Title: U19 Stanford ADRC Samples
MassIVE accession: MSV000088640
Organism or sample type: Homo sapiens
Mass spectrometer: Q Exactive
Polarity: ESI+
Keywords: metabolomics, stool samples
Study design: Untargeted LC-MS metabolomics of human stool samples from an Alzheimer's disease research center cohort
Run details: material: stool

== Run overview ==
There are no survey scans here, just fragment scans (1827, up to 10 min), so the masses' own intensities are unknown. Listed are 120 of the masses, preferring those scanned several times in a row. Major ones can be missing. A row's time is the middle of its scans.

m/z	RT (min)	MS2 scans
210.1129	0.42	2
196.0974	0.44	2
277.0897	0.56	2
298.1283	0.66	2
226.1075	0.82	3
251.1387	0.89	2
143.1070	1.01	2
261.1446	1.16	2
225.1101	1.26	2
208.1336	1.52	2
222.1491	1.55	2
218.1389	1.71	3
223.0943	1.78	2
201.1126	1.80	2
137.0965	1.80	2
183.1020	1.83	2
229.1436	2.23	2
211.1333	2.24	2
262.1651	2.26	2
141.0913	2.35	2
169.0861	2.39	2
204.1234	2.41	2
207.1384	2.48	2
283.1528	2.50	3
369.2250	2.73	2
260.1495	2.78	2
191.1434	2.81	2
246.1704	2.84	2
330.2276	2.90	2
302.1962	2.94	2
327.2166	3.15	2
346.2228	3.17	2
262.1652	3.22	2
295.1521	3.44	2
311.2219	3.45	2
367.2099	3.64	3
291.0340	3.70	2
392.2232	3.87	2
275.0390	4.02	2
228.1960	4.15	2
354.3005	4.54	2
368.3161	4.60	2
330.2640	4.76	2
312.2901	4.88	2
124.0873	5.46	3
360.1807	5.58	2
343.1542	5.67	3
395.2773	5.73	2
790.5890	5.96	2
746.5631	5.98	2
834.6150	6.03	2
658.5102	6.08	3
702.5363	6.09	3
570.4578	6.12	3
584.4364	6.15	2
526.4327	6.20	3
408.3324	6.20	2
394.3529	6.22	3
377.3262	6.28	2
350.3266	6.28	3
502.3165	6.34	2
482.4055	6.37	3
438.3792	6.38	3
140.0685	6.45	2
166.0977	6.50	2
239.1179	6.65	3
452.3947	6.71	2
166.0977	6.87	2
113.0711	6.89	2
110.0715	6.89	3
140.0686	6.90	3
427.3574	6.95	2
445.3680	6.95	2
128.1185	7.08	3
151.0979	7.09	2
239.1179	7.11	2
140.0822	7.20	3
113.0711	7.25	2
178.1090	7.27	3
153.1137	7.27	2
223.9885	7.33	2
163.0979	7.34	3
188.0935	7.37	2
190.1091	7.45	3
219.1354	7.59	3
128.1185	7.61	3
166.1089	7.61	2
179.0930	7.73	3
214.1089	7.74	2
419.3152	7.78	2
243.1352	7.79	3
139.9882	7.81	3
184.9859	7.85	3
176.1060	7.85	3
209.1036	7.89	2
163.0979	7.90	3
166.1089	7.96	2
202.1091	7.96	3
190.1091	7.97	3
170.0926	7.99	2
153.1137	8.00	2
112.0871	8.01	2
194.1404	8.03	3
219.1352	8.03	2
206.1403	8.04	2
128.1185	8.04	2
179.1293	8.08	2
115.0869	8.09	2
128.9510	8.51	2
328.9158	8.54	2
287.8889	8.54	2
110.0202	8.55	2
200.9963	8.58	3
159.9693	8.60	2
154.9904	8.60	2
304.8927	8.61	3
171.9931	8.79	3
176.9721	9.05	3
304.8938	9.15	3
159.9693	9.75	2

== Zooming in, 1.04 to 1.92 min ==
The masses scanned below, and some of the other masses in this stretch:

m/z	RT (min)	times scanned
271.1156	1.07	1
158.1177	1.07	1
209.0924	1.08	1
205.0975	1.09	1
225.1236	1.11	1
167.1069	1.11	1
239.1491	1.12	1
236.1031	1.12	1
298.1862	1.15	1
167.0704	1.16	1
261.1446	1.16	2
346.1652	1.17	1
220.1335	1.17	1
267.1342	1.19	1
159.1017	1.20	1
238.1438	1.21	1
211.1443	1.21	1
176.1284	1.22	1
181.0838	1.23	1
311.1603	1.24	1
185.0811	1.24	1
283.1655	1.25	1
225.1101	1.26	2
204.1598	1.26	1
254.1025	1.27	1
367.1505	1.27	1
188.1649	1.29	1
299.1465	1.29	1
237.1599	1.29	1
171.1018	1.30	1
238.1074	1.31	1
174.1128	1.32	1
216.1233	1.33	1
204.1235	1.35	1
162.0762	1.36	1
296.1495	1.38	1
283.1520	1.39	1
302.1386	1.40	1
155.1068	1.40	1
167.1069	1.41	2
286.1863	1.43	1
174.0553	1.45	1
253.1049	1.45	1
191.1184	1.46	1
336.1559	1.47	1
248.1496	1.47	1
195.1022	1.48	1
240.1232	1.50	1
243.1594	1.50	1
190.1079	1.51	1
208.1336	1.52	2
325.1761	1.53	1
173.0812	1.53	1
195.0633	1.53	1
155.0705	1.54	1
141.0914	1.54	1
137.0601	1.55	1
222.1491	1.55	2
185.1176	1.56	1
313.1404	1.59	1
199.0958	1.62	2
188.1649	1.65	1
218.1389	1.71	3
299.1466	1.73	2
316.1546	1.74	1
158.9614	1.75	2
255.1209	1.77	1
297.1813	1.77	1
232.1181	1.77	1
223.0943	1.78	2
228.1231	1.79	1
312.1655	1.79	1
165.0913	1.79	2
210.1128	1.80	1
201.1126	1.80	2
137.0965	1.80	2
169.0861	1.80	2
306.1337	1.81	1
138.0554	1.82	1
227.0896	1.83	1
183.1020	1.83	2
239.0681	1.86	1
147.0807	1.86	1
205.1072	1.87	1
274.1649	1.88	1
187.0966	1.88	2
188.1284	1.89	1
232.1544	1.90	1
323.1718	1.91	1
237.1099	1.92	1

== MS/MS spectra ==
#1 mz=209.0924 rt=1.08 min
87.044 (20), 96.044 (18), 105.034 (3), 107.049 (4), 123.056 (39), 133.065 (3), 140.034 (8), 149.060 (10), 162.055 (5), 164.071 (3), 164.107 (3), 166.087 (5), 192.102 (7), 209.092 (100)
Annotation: The ion is C10H13N2O3+. Confidence 0.99.
Peak assignments: 209.092: C10H13N2O3+ precursor; 166.087: C9H12NO2+ (HNCO lost); 164.071: C9H10NO2+ (CH3NO lost); 162.055: C9H8NO2+ (CH5NO lost); 149.060: C9H9O2+ (CH4N2O lost); 140.034: C6H6NO3+ (C4H7N lost); 133.065: C9H9O+ (CH4N2O2 lost); 123.056: C6H7N2O+ (C4H6O2 lost); 107.049: C7H7O+ (C3H6N2O2 lost); 105.034: C7H5O+ (C3H8N2O2 lost); 96.044: C5H6NO+ (C5H7NO2 lost); 87.044: C4H7O2+ (C6H6N2O lost)

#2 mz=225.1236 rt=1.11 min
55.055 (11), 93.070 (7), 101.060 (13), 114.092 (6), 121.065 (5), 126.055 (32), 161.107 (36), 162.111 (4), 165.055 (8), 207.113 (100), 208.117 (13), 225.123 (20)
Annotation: C11H17N2O3+; most likely C11H16N2O3 as [M+H]+. No structure assigned. Confidence 0.92.
Peak assignments: 225.123: C11H17N2O3+ precursor; 207.113: C11H15N2O2+ (H2O lost); 165.055: C9H9O3+ (C2H8N2 lost); 161.107: C10H13N2+ (CH2O2 + H2O lost); 126.055: C6H8NO2+ (C5H9NO lost); 121.065: C8H9O+ (C3H8N2O2 lost); 114.092: C6H12NO+ (C5H5NO2 lost); 101.060: C5H9O2+ (C6H8N2O lost); 93.070: C7H9+ (C4H8N2O3 lost); 55.055: C4H7+ (C7H10N2O3 lost)

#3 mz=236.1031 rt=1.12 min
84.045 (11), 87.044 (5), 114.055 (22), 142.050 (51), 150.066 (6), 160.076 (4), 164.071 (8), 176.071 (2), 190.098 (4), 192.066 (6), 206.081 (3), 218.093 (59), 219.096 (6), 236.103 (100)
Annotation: C11H14N3O3+; most likely C11H13N3O3 as [M+H]+. No structure assigned. Confidence 0.74.
Peak assignments: 236.103: C11H14N3O3+ precursor; 218.093: C11H12N3O2+ (H2O lost); 192.066: C10H10NO3+ (CH4N2 lost); 190.098: C10H12N3O+ (CH2O2 lost); 176.071: C10H10NO2+ (CH4N2O lost); 164.071: C9H10NO2+ (C2H4N2O lost); 160.076: C10H10NO+ (CH4N2O2 lost); 150.066: C7H8N3O+ (C4H6O2 lost); 142.050: C6H8NO3+ (C5H6N2 lost); 114.055: C5H8NO2+ (C6H6N2O lost); 87.044: C4H7O2+ (C7H7N3O lost); 84.045: C4H6NO+ (C7H8N2O2 lost)
Chance of each structure for C11H13N3O3 [M+H]+: 4-[(2-oxo-1,3-dihydrobenzimidazol-5-yl)amino]butanoic acid, O=C(O)CCCNc1ccc2[nH]c(=O)[nH]c2c1, p=17%; something else, p=83%

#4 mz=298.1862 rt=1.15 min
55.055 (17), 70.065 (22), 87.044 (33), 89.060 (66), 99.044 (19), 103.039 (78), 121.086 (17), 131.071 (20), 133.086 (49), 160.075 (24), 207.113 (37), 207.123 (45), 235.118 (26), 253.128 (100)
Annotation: The ion is C12H28NO7+. Confidence 1.00. Likely class: Carboxylic acids and derivatives.
Peak assignments: 253.128: C10H21O7+ (C2H7N lost); 235.118: C10H19O6+; 207.123: C9H19O5+ (C3H9NO2 lost); 160.075: C10H10NO+; 133.086: C6H13O3+ (C6H15NO4 lost); 131.071: C6H11O3+; 121.086: C5H13O3+ (C7H15NO4 lost); 103.039: C4H7O3+; 99.044: C5H7O2+; 89.060: C4H9O2+; 87.044: C4H7O2+; 55.055: C4H7+

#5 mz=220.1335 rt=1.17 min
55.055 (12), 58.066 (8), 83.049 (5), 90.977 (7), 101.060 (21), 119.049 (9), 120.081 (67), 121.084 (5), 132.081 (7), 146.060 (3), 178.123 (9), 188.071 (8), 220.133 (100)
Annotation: The ion is C13H18NO2+. Confidence 0.95.
Peak assignments: 220.133: C13H18NO2+ precursor; 178.123: C11H16NO+ (C2H2O lost); 146.060: C9H8NO+ (C4H10O lost); 132.081: C9H10N+ (C4H8O2 lost); 120.081: C8H10N+ (C5H8O2 lost); 119.049: C8H7O+ (C5H11NO lost); 101.060: C5H9O2+ (C8H9N lost); 83.049: C5H7O+ (C8H11NO lost); 58.066: C3H8N+ (C10H10O2 lost); 55.055: C4H7+ (C9H11NO2 lost)

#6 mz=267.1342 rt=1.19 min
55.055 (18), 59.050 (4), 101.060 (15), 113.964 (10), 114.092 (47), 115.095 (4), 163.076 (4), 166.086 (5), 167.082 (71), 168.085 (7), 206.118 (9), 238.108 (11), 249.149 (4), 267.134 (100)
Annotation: The ion is C13H19N2O4+. This ion alone may not settle the call. Confidence 0.97.
Peak assignments: 267.134: C13H19N2O4+ precursor; 238.108: C12H16NO4+ (CH3N lost); 206.118: C12H16NO2+ (CH3NO2 lost); 167.082: C8H11N2O2+ (C5H8O2 lost); 166.086: C9H12NO2+ (C4H7NO2 lost); 163.076: C10H11O2+ (C3H8N2O2 lost); 114.092: C6H12NO+ (C7H7NO3 lost); 101.060: C5H9O2+ (C8H10N2O2 lost); 59.050: C3H7O+; 55.055: C4H7+

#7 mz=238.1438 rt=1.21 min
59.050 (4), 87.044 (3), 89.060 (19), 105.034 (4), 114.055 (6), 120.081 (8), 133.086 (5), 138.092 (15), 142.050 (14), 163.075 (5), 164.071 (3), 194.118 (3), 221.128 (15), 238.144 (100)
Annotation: The ion is C13H20NO3+. This ion alone may not settle the call. Confidence 0.93.
Peak assignments: 238.144: C13H20NO3+ precursor; 194.118: C11H16NO2+ (C2H4O lost); 164.071: C9H10NO2+ (C4H10O lost); 163.075: C10H11O2+ (C3H9NO lost); 142.050: C6H8NO3+ (C7H12 lost); 138.092: C8H12NO+ (C5H8O2 lost); 120.081: C8H10N+ (C5H10O3 lost); 114.055: C5H8NO2+ (C8H12O lost); 105.034: C7H5O+ (C6H15NO2 lost); 87.044: C4H7O2+ (C9H13NO lost); 59.050: C3H7O+ (C10H13NO2 lost)

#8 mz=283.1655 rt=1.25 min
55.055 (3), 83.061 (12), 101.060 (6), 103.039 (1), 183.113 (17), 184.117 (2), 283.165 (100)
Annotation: Tentative composition C14H23N2O4+. Confidence 0.62.
Peak assignments: 283.165: C14H23N2O4+ precursor; 183.113: C9H15N2O2+ (C5H8O2 lost); 103.039: C4H7O3+ (C10H16N2O lost); 101.060: C5H9O2+ (C9H14N2O2 lost); 83.061: C4H7N2+; 55.055: C4H7+
Chance of each structure for C14H23N2O4 [M]+: Cc1n(CCCCC(=O)O)cc[n+]1CCCCC(=O)O (in silico), p=16%; something else, p=84%

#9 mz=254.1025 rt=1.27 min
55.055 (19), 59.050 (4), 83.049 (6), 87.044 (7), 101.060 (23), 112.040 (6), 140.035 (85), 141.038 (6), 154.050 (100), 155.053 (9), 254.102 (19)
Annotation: The ion is C12H16NO5+. Confidence 0.99.
Peak assignments: 254.102: C12H16NO5+ precursor; 154.050: C7H8NO3+ (C5H8O2 lost); 140.035: C6H6NO3+ (C6H10O2 lost); 112.040: C5H6NO2+ (C7H10O3 lost); 101.060: C5H9O2+ (C7H7NO3 lost); 87.044: C4H7O2+ (C8H9NO3 lost); 83.049: C5H7O+ (C7H9NO4 lost); 59.050: C3H7O+ (C9H9NO4 lost); 55.055: C4H7+ (C8H9NO5 lost)

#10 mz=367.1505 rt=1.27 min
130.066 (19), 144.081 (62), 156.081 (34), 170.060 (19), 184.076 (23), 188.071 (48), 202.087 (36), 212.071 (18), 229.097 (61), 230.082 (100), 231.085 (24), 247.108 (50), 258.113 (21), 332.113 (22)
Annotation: [M+H]+ of C17H22N2O7; probably 1-beta-D-Glucopyranosyl-L-tryptophan, NC(Cc1cn(C2OC(CO)C(O)C(O)C2O)c2ccccc12)C(=O)O or a near isomer. Confidence 0.73.
Peak assignments: 332.113: C17H18NO6+ (H2O + NH3 lost); 258.113: C15H16NO3+ (C2H7NO4 lost); 247.108: C13H15N2O3+ (C4H8O4 lost); 230.082: C13H12NO3+ (C4H11NO4 lost); 229.097: C13H13N2O2+ (C4H10O5 lost); 202.087: C12H12NO2+ (C5H11NO5 lost); 188.071: C11H10NO2+ (C6H13NO5 lost); 184.076: C12H10NO+ (C5H13NO6 lost); 170.060: C11H8NO+ (C6H15NO6 lost); 156.081: C11H10N+; 144.081: C10H10N+; 130.066: C9H8N+

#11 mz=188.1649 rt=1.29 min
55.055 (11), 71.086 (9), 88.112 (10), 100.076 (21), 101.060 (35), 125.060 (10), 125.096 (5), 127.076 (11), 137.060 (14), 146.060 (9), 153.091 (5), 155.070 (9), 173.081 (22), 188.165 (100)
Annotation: C10H22NO2+; most likely C10H21NO2 as [M+H]+. No structure assigned. Confidence 0.93.
Peak assignments: 188.165: C10H22NO2+ precursor; 125.096: C8H13O+; 101.060: C5H9O2+ (C5H13N lost); 100.076: C5H10NO+ (C5H12O lost); 88.112: C5H14N+ (C5H8O2 lost); 71.086: C5H11+ (C5H11NO2 lost); 55.055: C4H7+ (C6H15NO2 lost)

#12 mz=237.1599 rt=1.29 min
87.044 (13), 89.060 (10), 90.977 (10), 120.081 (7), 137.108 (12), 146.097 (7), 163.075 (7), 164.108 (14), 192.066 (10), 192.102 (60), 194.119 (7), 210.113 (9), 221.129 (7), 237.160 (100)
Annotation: Tentative composition C13H21N2O2+. Confidence 0.82.
Peak assignments: 237.160: C13H21N2O2+ precursor; 221.129: C12H17N2O2+ (CH4 lost); 194.119: C11H16NO2+ (C2H5N lost); 192.102: C11H14NO2+ (C2H7N lost); 164.108: C10H14NO+ (C3H7NO lost); 163.075: C10H11O2+ (C3H10N2 lost); 146.097: C10H12N+ (C3H9NO2 lost); 137.108: C8H13N2+ (C5H8O2 lost); 120.081: C8H10N+ (C5H11NO2 lost); 87.044: C4H7O2+ (C9H14N2 lost)

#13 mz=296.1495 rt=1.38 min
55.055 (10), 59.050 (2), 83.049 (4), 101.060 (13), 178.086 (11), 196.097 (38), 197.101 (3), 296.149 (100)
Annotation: Tentative composition C15H22NO5+. Confidence 0.83.
Peak assignments: 296.149: C15H22NO5+ precursor; 196.097: C10H14NO3+ (C5H8O2 lost); 178.086: C10H12NO2+ (C5H10O3 lost); 101.060: C5H9O2+ (C10H13NO3 lost); 83.049: C5H7O+; 59.050: C3H7O+; 55.055: C4H7+

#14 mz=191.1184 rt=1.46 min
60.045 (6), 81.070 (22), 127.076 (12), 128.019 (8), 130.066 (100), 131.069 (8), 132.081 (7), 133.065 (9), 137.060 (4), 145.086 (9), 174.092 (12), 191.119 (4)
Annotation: The ion is C11H15N2O+. Confidence 0.95. Likely class: Indoles and derivatives.
Peak assignments: 191.119: C11H15N2O+ precursor; 174.092: C11H12NO+ (NH3 lost); 133.065: C9H9O+ (C2H6N2 lost); 132.081: C9H10N+ (C2H5NO lost); 130.066: C9H8N+ (C2H7NO lost); 81.070: C6H9+ (C5H6N2O lost); 60.045: C2H6NO+ (C9H9N lost)

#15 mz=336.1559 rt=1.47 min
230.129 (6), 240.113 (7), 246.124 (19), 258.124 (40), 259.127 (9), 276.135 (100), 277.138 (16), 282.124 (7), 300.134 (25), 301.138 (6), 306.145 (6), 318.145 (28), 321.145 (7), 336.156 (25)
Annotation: C16H22N3O5+; most likely C16H21N3O5 as [M+H]+. No structure assigned. Confidence 0.94.
Peak assignments: 336.156: C16H22N3O5+ precursor; 318.145: C16H20N3O4+ (H2O lost); 306.145: C15H20N3O4+ (CH2O lost); 300.134: C16H18N3O3+ (2 H2O lost); 282.124: C16H16N3O2+ (3 H2O lost); 276.135: C14H18N3O3+ (C2H4O2 lost); 258.124: C14H16N3O2+ (C2H6O3 lost); 246.124: C13H16N3O2+ (C3H6O3 lost); 240.113: C14H14N3O+; 230.129: C13H16N3O+ (C3H6O4 lost)

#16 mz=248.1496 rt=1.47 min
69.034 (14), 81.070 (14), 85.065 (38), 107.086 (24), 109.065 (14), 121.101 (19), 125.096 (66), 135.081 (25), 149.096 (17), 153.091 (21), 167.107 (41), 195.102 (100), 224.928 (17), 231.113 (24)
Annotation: C11H22NO5+; most likely C11H18O5 as [M+NH4]+. No structure assigned. Confidence 0.96.
Peak assignments: 195.102: C11H15O3+ (2 H2O + NH3 lost); 167.107: C10H15O2+; 153.091: C9H13O2+; 149.096: C10H13O+; 135.081: C9H11O+; 125.096: C8H13O+ (C3H9NO4 lost); 121.101: C9H13+; 109.065: C7H9O+; 107.086: C8H11+; 85.065: C5H9O+ (C6H13NO4 lost); 81.070: C6H9+ (C5H13NO5 lost); 69.034: C4H5O+ (C7H17NO4 lost)

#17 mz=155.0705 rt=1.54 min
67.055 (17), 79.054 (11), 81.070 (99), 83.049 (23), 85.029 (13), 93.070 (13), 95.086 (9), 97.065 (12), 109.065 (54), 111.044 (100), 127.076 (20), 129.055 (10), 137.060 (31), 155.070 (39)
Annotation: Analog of 2-(hydroxymethyl)benzoic acid (O=C(O)c1ccccc1CO); mass difference +2.0157, +H2. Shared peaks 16, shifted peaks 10. Ion C8H11O3+, neutral C8H10O3. The link is tentative.
Peak assignments: 155.070: C8H11O3+ precursor; 137.060: C8H9O2+ (H2O lost); 127.076: C7H11O2+ (CO lost); 111.044: C6H7O2+ (C2H4O lost); 109.065: C7H9O+ (CH2O2 lost); 97.065: C6H9O+ (C2H2O2 lost); 93.070: C7H9+ (CH2O3 lost); 85.029: C4H5O2+ (C4H6O lost); 83.049: C5H7O+ (C3H4O2 lost); 81.070: C6H9+ (C2H2O3 lost); 79.054: C6H7+ (C2H4O3 lost); 67.055: C5H7+ (C3H4O3 lost)

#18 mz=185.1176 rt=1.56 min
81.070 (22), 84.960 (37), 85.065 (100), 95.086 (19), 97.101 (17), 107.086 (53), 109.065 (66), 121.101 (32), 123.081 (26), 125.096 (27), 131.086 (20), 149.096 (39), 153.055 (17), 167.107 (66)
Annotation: The ion is C10H17O3+. Confidence 0.99.
Peak assignments: 167.107: C10H15O2+ (H2O lost); 149.096: C10H13O+ (2 H2O lost); 131.086: C10H11+ (3 H2O lost); 125.096: C8H13O+ (C2H4O2 lost); 123.081: C8H11O+ (C2H6O2 lost); 121.101: C9H13+ (CH2O2 + H2O lost); 109.065: C7H9O+ (C3H8O2 lost); 107.086: C8H11+ (C2H6O3 lost); 97.101: C7H13+ (C3H4O3 lost); 95.086: C7H11+ (C3H6O3 lost); 85.065: C5H9O+ (C5H8O2 lost); 81.070: C6H9+ (C4H8O3 lost)

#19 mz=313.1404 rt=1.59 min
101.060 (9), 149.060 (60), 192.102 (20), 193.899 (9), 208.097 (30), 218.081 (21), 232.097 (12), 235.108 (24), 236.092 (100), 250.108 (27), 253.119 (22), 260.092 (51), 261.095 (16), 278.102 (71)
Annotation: C14H21N2O6+; most likely C14H17NO6 as [M+NH4]+. No structure assigned. Confidence 0.78.
Peak assignments: 278.102: C14H16NO5+ (H2O + NH3 lost); 260.092: C14H14NO4+ (2 H2O + NH3 lost); 253.119: C12H17N2O4+ (C2H4O2 lost); 250.108: C13H16NO4+ (CH5NO2 lost); 236.092: C12H14NO4+ (C2H7NO2 lost); 235.108: C12H15N2O3+ (C2H6O3 lost); 232.097: C13H14NO3+; 218.081: C12H12NO3+; 208.097: C11H14NO3+ (C3H7NO3 lost); 192.102: C11H14NO2+ (C3H7NO4 lost); 149.060: C9H9O2+ (C5H12N2O4 lost); 101.060: C5H9O2+

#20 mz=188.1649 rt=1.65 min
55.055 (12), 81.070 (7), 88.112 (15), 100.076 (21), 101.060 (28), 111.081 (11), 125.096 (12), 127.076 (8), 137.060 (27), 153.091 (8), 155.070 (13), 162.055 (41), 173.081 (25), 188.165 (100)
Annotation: Tentative composition C10H22NO2+.

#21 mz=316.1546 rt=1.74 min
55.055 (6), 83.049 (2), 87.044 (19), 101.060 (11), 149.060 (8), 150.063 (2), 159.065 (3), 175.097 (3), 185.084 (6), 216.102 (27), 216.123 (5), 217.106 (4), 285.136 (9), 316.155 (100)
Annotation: The ion is C18H22NO4+. Confidence 0.91.
Peak assignments: 316.155: C18H22NO4+ precursor; 285.136: C17H19NO3+•; 216.123: C10H18NO4+ (C8H4 lost); 216.102: C13H14NO2+ (C5H8O2 lost); 185.084: C12H11NO+•; 175.097: C8H15O4+ (C10H7N lost); 159.065: C7H11O4+ (C11H11N lost); 149.060: C9H9O2+ (C9H13NO2 lost); 101.060: C5H9O2+; 87.044: C4H7O2+; 83.049: C5H7O+; 55.055: C4H7+

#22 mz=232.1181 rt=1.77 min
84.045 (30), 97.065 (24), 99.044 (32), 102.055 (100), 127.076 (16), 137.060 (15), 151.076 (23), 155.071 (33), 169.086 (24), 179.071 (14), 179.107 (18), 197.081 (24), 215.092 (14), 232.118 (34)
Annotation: The ion is C10H18NO5+. Confidence 0.97.
Peak assignments: 232.118: C10H18NO5+ precursor; 215.092: C10H15O5+ (NH3 lost); 197.081: C10H13O4+ (H2O + NH3 lost); 179.071: C10H11O3+ (2 H2O + NH3 lost); 169.086: C9H13O3+ (CH5NO2 lost); 155.071: C8H11O3+ (C2H7NO2 lost); 151.076: C9H11O2+; 137.060: C8H9O2+; 127.076: C7H11O2+ (C3H7NO3 lost); 99.044: C5H7O2+ (C5H11NO3 lost); 97.065: C6H9O+ (C4H9NO4 lost)

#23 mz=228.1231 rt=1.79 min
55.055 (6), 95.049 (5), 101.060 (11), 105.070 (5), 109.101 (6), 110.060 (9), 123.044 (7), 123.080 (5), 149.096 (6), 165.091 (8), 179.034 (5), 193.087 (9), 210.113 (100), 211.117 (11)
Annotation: The ion is C11H18NO4+. This scan alone may not settle the call. Confidence 0.95.
Peak assignments: 210.113: C11H16NO3+ (H2O lost); 193.087: C11H13O3+ (H2O + NH3 lost); 165.091: C10H13O2+ (CH5NO2 lost); 149.096: C10H13O+ (CH5NO3 lost); 123.080: C8H11O+ (C3H7NO3 lost); 123.044: C7H7O2+ (C4H11NO2 lost); 110.060: C6H8NO+ (C5H10O3 lost); 109.101: C8H13+ (C3H5NO4 lost); 105.070: C8H9+ (C3H9NO4 lost); 101.060: C5H9O2+ (C6H9NO2 lost); 95.049: C6H7O+ (C5H11NO3 lost); 55.055: C4H7+ (C7H11NO4 lost)

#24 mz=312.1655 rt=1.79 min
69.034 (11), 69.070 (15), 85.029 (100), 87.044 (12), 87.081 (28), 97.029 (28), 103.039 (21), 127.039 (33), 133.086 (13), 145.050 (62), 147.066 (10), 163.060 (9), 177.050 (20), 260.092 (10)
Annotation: C12H26NO8+; most likely C12H22O8 as [M+NH4]+. No structure assigned. Confidence 0.95.
Peak assignments: 163.060: C6H11O5+ (C6H15NO3 lost); 147.066: C6H11O4+ (C6H15NO4 lost); 145.050: C6H9O4+; 133.086: C6H13O3+ (C6H13NO5 lost); 127.039: C6H7O3+; 103.039: C4H7O3+; 97.029: C5H5O2+; 87.081: C5H11O+; 87.044: C4H7O2+; 85.029: C4H5O2+; 69.070: C5H9+; 69.034: C4H5O+

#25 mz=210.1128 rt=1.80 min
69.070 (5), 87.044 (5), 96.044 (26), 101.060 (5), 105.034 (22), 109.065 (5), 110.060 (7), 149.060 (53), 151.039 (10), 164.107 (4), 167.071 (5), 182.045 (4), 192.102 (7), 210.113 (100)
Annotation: The ion is C11H16NO3+. This scan alone may not settle the call. Confidence 0.97.
Peak assignments: 210.113: C11H16NO3+ precursor; 192.102: C11H14NO2+ (H2O lost); 167.071: C9H11O3+ (C2H5N lost); 164.107: C10H14NO+ (CH2O2 lost); 151.039: C8H7O3+ (C3H9N lost); 149.060: C9H9O2+ (C2H7NO lost); 110.060: C6H8NO+ (C5H8O2 lost); 109.065: C7H9O+ (C4H7NO2 lost); 105.034: C7H5O+ (C4H11NO2 lost); 101.060: C5H9O2+ (C6H7NO lost); 96.044: C5H6NO+ (C6H10O2 lost); 87.044: C4H7O2+ (C7H9NO lost); 69.070: C5H9+ (C6H7NO3 lost)

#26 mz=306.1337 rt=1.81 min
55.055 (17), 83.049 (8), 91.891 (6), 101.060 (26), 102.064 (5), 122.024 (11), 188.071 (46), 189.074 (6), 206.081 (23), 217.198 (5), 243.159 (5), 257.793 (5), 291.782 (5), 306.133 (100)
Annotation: Tentative composition C16H20NO5+. This scan alone may not settle the call. Confidence 0.82.
Peak assignments: 306.133: C16H20NO5+ precursor; 206.081: C11H12NO3+ (C5H8O2 lost); 188.071: C11H10NO2+ (C5H10O3 lost); 122.024: C6H4NO2+ (C10H16O3 lost); 101.060: C5H9O2+; 83.049: C5H7O+; 55.055: C4H7+

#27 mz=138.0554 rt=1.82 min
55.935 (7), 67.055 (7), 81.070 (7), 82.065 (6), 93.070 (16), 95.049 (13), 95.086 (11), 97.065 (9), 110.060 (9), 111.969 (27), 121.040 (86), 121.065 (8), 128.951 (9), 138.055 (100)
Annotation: Tentative composition C7H8NO2+.

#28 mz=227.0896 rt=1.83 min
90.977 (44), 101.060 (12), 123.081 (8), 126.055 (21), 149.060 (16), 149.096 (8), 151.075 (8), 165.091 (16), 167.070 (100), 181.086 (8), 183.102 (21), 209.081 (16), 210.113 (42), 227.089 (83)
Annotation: The ion is C9H16NaO5+. This ion alone may not settle the call.

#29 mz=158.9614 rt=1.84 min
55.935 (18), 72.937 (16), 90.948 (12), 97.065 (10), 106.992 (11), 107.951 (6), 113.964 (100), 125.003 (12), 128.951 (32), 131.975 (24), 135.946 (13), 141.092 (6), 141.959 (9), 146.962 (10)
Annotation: Likely salt cluster ion. Confidence 0.80.

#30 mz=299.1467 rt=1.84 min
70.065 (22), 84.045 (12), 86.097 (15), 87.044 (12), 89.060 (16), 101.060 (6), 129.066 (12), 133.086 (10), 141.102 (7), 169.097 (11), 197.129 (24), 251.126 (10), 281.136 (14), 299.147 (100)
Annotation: Formula C11H18N6O4 ([M+H]+), rings plus double bonds: 6. No structure assigned.
Peak assignments: 299.147: C11H19N6O4+ precursor; 281.136: C11H17N6O3+ (H2O lost); 251.126: C10H15N6O2+ (CH4O2 lost); 169.097: C8H13N2O2+ (C3H6N4O2 lost); 141.102: C7H13N2O+ (C4H6N4O3 lost); 133.086: C6H13O3+ (C5H6N6O lost); 129.066: C5H9N2O2+ (C6H10N4O2 lost); 101.060: C5H9O2+ (C6H10N6O2 lost); 89.060: C4H9O2+; 87.044: C4H7O2+; 86.097: C5H12N+; 84.045: C4H6NO+; 70.065: C4H8N+

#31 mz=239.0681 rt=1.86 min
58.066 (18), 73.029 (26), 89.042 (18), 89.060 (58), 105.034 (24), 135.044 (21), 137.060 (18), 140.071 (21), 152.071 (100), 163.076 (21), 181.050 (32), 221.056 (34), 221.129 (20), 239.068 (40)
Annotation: The ion is C10H16KO4+. This ion alone may not settle the call.

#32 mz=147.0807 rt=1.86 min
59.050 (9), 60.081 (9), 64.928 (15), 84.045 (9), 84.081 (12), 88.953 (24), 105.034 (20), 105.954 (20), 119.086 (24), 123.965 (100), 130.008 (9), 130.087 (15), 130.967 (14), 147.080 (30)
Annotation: Precursor loses CO to 119.086, C3H6 to 105.034. Small ions: 119.086 C9H11+, 84.081 C5H10N+.

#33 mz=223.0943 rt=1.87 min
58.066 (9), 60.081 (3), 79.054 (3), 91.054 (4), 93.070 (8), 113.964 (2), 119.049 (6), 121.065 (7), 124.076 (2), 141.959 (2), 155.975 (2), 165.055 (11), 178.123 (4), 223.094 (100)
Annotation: C10H16NaO4+; most likely C10H16O4 as [M+Na]+. No structure assigned.

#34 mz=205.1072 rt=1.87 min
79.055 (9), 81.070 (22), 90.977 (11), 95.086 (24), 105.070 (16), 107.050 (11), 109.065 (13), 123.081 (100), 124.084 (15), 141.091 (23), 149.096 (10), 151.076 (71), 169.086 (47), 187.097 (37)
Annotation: C9H17O5+; most likely C9H16O5 as [M+H]+. No structure assigned. Confidence 0.96.
Peak assignments: 187.097: C9H15O4+ (H2O lost); 169.086: C9H13O3+ (2 H2O lost); 151.076: C9H11O2+ (3 H2O lost); 141.091: C8H13O2+ (CH2O2 + H2O lost); 123.081: C8H11O+; 109.065: C7H9O+; 107.050: C7H7O+; 105.070: C8H9+; 95.086: C7H11+ (C2H6O5 lost); 81.070: C6H9+ (C3H8O5 lost); 79.055: C6H7+

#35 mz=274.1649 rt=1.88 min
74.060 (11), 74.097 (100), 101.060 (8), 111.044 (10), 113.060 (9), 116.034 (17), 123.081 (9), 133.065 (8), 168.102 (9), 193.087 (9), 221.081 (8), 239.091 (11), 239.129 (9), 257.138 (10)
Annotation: Tentative composition C13H24NO5+. Confidence 0.84.
Peak assignments: 257.138: C13H21O5+ (NH3 lost); 239.129: C13H19O4+ (H2O + NH3 lost); 193.087: C11H13O3+; 168.102: C9H14NO2+ (C4H10O3 lost); 133.065: C9H9O+; 123.081: C8H11O+ (C5H13NO4 lost); 116.034: C4H6NO3+ (C9H18O2 lost); 113.060: C6H9O2+ (C7H15NO3 lost); 111.044: C6H7O2+ (C7H17NO3 lost); 101.060: C5H9O2+ (C8H15NO3 lost); 74.097: C4H12N+; 74.060: C3H8NO+

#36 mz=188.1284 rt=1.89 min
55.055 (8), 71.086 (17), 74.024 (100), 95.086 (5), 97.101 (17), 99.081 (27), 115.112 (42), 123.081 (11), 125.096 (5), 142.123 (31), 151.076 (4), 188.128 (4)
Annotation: [M+H]+ of C9H17NO3, probably 2-amino-4-oxononanoic acid, CCCCCC(=O)CC(N)C(=O)O. Confidence 0.70. Likely class: Carboxylic acids and derivatives.
Peak assignments: 188.128: C9H18NO3+ precursor; 142.123: C8H16NO+ (CH2O2 lost); 125.096: C8H13O+ (CH5NO2 lost); 123.081: C8H11O+; 115.112: C7H15O+ from *CC(=O)CCCCC; 99.081: C6H11O+ from *C(=O)CCCCC; 97.101: C7H13+ (C2H5NO3 lost); 95.086: C7H11+ (C2H7NO3 lost); 74.024: C2H4NO2+ (C7H14O lost); 71.086: C5H11+ from *CCCCC; 55.055: C4H7+ (C5H11NO3 lost)
Chance of each structure for C9H17NO3 [M+H]+: 2-amino-4-oxononanoic acid, CCCCCC(=O)CC(N)C(=O)O, p=70%; something else, p=30%

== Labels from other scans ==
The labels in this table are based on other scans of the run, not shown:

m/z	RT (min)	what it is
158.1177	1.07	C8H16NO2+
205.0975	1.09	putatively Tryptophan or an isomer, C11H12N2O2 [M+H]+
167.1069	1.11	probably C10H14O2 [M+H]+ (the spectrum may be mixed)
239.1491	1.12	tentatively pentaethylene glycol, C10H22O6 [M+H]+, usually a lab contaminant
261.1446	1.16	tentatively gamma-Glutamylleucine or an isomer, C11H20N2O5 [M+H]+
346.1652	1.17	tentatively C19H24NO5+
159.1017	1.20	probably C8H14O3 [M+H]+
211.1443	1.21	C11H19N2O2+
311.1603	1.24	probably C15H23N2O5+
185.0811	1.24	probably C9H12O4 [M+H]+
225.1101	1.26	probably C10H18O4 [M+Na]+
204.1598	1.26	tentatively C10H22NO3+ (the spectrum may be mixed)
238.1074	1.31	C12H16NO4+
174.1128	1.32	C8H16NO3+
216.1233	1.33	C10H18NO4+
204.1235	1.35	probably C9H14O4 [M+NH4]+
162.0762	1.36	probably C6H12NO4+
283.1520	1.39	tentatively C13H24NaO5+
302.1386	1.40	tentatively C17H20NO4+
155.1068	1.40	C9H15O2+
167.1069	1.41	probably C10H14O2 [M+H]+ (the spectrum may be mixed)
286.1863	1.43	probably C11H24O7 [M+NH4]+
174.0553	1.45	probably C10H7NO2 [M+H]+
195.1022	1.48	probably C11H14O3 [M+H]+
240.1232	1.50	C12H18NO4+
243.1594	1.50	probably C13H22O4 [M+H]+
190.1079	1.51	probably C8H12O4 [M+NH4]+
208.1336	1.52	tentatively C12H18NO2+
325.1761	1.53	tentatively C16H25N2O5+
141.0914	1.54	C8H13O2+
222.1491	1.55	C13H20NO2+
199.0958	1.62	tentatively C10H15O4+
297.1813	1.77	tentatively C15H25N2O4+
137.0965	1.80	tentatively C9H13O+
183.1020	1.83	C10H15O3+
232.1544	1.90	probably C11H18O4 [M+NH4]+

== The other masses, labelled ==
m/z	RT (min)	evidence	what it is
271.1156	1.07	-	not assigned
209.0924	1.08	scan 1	C10H13N2O3+
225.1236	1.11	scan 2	probably C11H16N2O3 [M+H]+
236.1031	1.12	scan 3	probably C11H13N3O3 [M+H]+
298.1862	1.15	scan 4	C12H28NO7+
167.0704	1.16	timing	probably [M+H-H2O]+ of the molecule that gives 185.0811 (C9H12O4)
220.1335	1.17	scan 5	C13H18NO2+
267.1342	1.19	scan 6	probably C13H19N2O4+
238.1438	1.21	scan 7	probably C13H20NO3+
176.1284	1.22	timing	probably [M+NH4]+ of the molecule that gives 159.1017 (C8H14O3)
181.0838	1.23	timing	probably [M+Na]+ of the molecule that gives 159.1017 (C8H14O3)
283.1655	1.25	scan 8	tentatively C14H23N2O4+
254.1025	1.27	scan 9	C12H16NO5+
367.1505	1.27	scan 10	likely 1-beta-D-Glucopyranosyl-L-tryptophan or an isomer, C17H22N2O7 [M+H]+
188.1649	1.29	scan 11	probably C10H21NO2 [M+H]+
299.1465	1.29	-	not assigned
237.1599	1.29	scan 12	tentatively C13H21N2O2+
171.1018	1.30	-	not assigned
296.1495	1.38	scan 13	tentatively C15H22NO5+
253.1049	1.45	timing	probably [M+Na]+ of the molecule that gives 248.1496 (C11H18O5)
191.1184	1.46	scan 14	C11H15N2O+
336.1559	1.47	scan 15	probably C16H21N3O5 [M+H]+
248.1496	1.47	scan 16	probably C11H18O5 [M+NH4]+
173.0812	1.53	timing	probably [M+H]+ of the molecule that gives 190.1079 (C8H12O4)
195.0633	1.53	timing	probably [M+Na]+ of the molecule that gives 190.1079 (C8H12O4)
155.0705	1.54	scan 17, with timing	probably [M+H-H2O]+ of the molecule that gives 190.1079 (C8H12O4)
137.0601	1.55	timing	probably [M+H-2H2O]+ of the molecule that gives 190.1079 (C8H12O4)
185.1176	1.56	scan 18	C10H17O3+
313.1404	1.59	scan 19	probably C14H17NO6 [M+NH4]+
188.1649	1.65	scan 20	tentatively C10H22NO2+
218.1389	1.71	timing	probably [M+NH4]+ of the molecule that gives 223.0943 (C10H16O4)
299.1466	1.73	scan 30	probably C11H18N6O4 [M+H]+
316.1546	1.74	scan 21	C18H22NO4+
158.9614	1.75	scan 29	probably a salt cluster ion
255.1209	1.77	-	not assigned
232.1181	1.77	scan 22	C10H18NO5+
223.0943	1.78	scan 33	probably C10H16O4 [M+Na]+
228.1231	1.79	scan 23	probably C11H18NO4+
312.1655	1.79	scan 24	probably C12H22O8 [M+NH4]+
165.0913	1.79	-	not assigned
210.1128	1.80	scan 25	probably C11H16NO3+
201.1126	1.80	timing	probably [M+H]+ of the molecule that gives 223.0943 (C10H16O4)
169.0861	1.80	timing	probably [M+H-2H2O]+ of the molecule that gives 205.1072 (C9H16O5)
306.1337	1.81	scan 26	tentatively C16H20NO5+
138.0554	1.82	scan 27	tentatively C7H8NO2+
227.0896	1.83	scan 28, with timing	probably [M+Na]+ of the molecule that gives 205.1072 (C9H16O5)
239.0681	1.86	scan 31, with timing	probably [M+K]+ of the molecule that gives 223.0943 (C10H16O4)
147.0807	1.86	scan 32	not assigned
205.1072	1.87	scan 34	probably C9H16O5 [M+H]+
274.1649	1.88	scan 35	tentatively C13H24NO5+
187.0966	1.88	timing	probably [M+H-H2O]+ of the molecule that gives 205.1072 (C9H16O5)
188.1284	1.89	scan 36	likely 2-amino-4-oxononanoic acid, C9H17NO3 [M+H]+
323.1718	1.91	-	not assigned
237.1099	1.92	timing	probably [M+Na]+ of the molecule that gives 232.1544 (C11H18O4)

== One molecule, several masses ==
- At 1.20 min, 3 masses probably come from one molecule, C8H14O3: 159.1017 [M+H]+, 181.0838 [M+Na]+ and 176.1284 [M+NH4]+.
- At 1.24 min, 2 masses probably come from one molecule, C9H12O4: 185.0811 [M+H]+ and 167.0704 [M+H-H2O]+.
- At 1.47 min, 2 masses probably come from one molecule, C11H18O5: 248.1496 [M+NH4]+ and 253.1049 [M+Na]+.
- At 1.51 min, 5 masses probably come from one molecule, C8H12O4: 190.1079 [M+NH4]+, 173.0812 [M+H]+, 195.0633 [M+Na]+, 155.0705 [M+H-H2O]+ and 137.0601 [M+H-2H2O]+.
- At 1.78 min, 4 masses probably come from one molecule, C10H16O4: 223.0943 [M+Na]+, 201.1126 [M+H]+, 218.1389 [M+NH4]+ and 239.0681 [M+K]+.
- At 1.87 min, 4 masses probably come from one molecule, C9H16O5: 205.1072 [M+H]+, 227.0896 [M+Na]+, 187.0966 [M+H-H2O]+ and 169.0861 [M+H-2H2O]+.
- At 1.90 min, 2 masses probably come from one molecule, C11H18O4: 232.1544 [M+NH4]+ and 237.1099 [M+Na]+.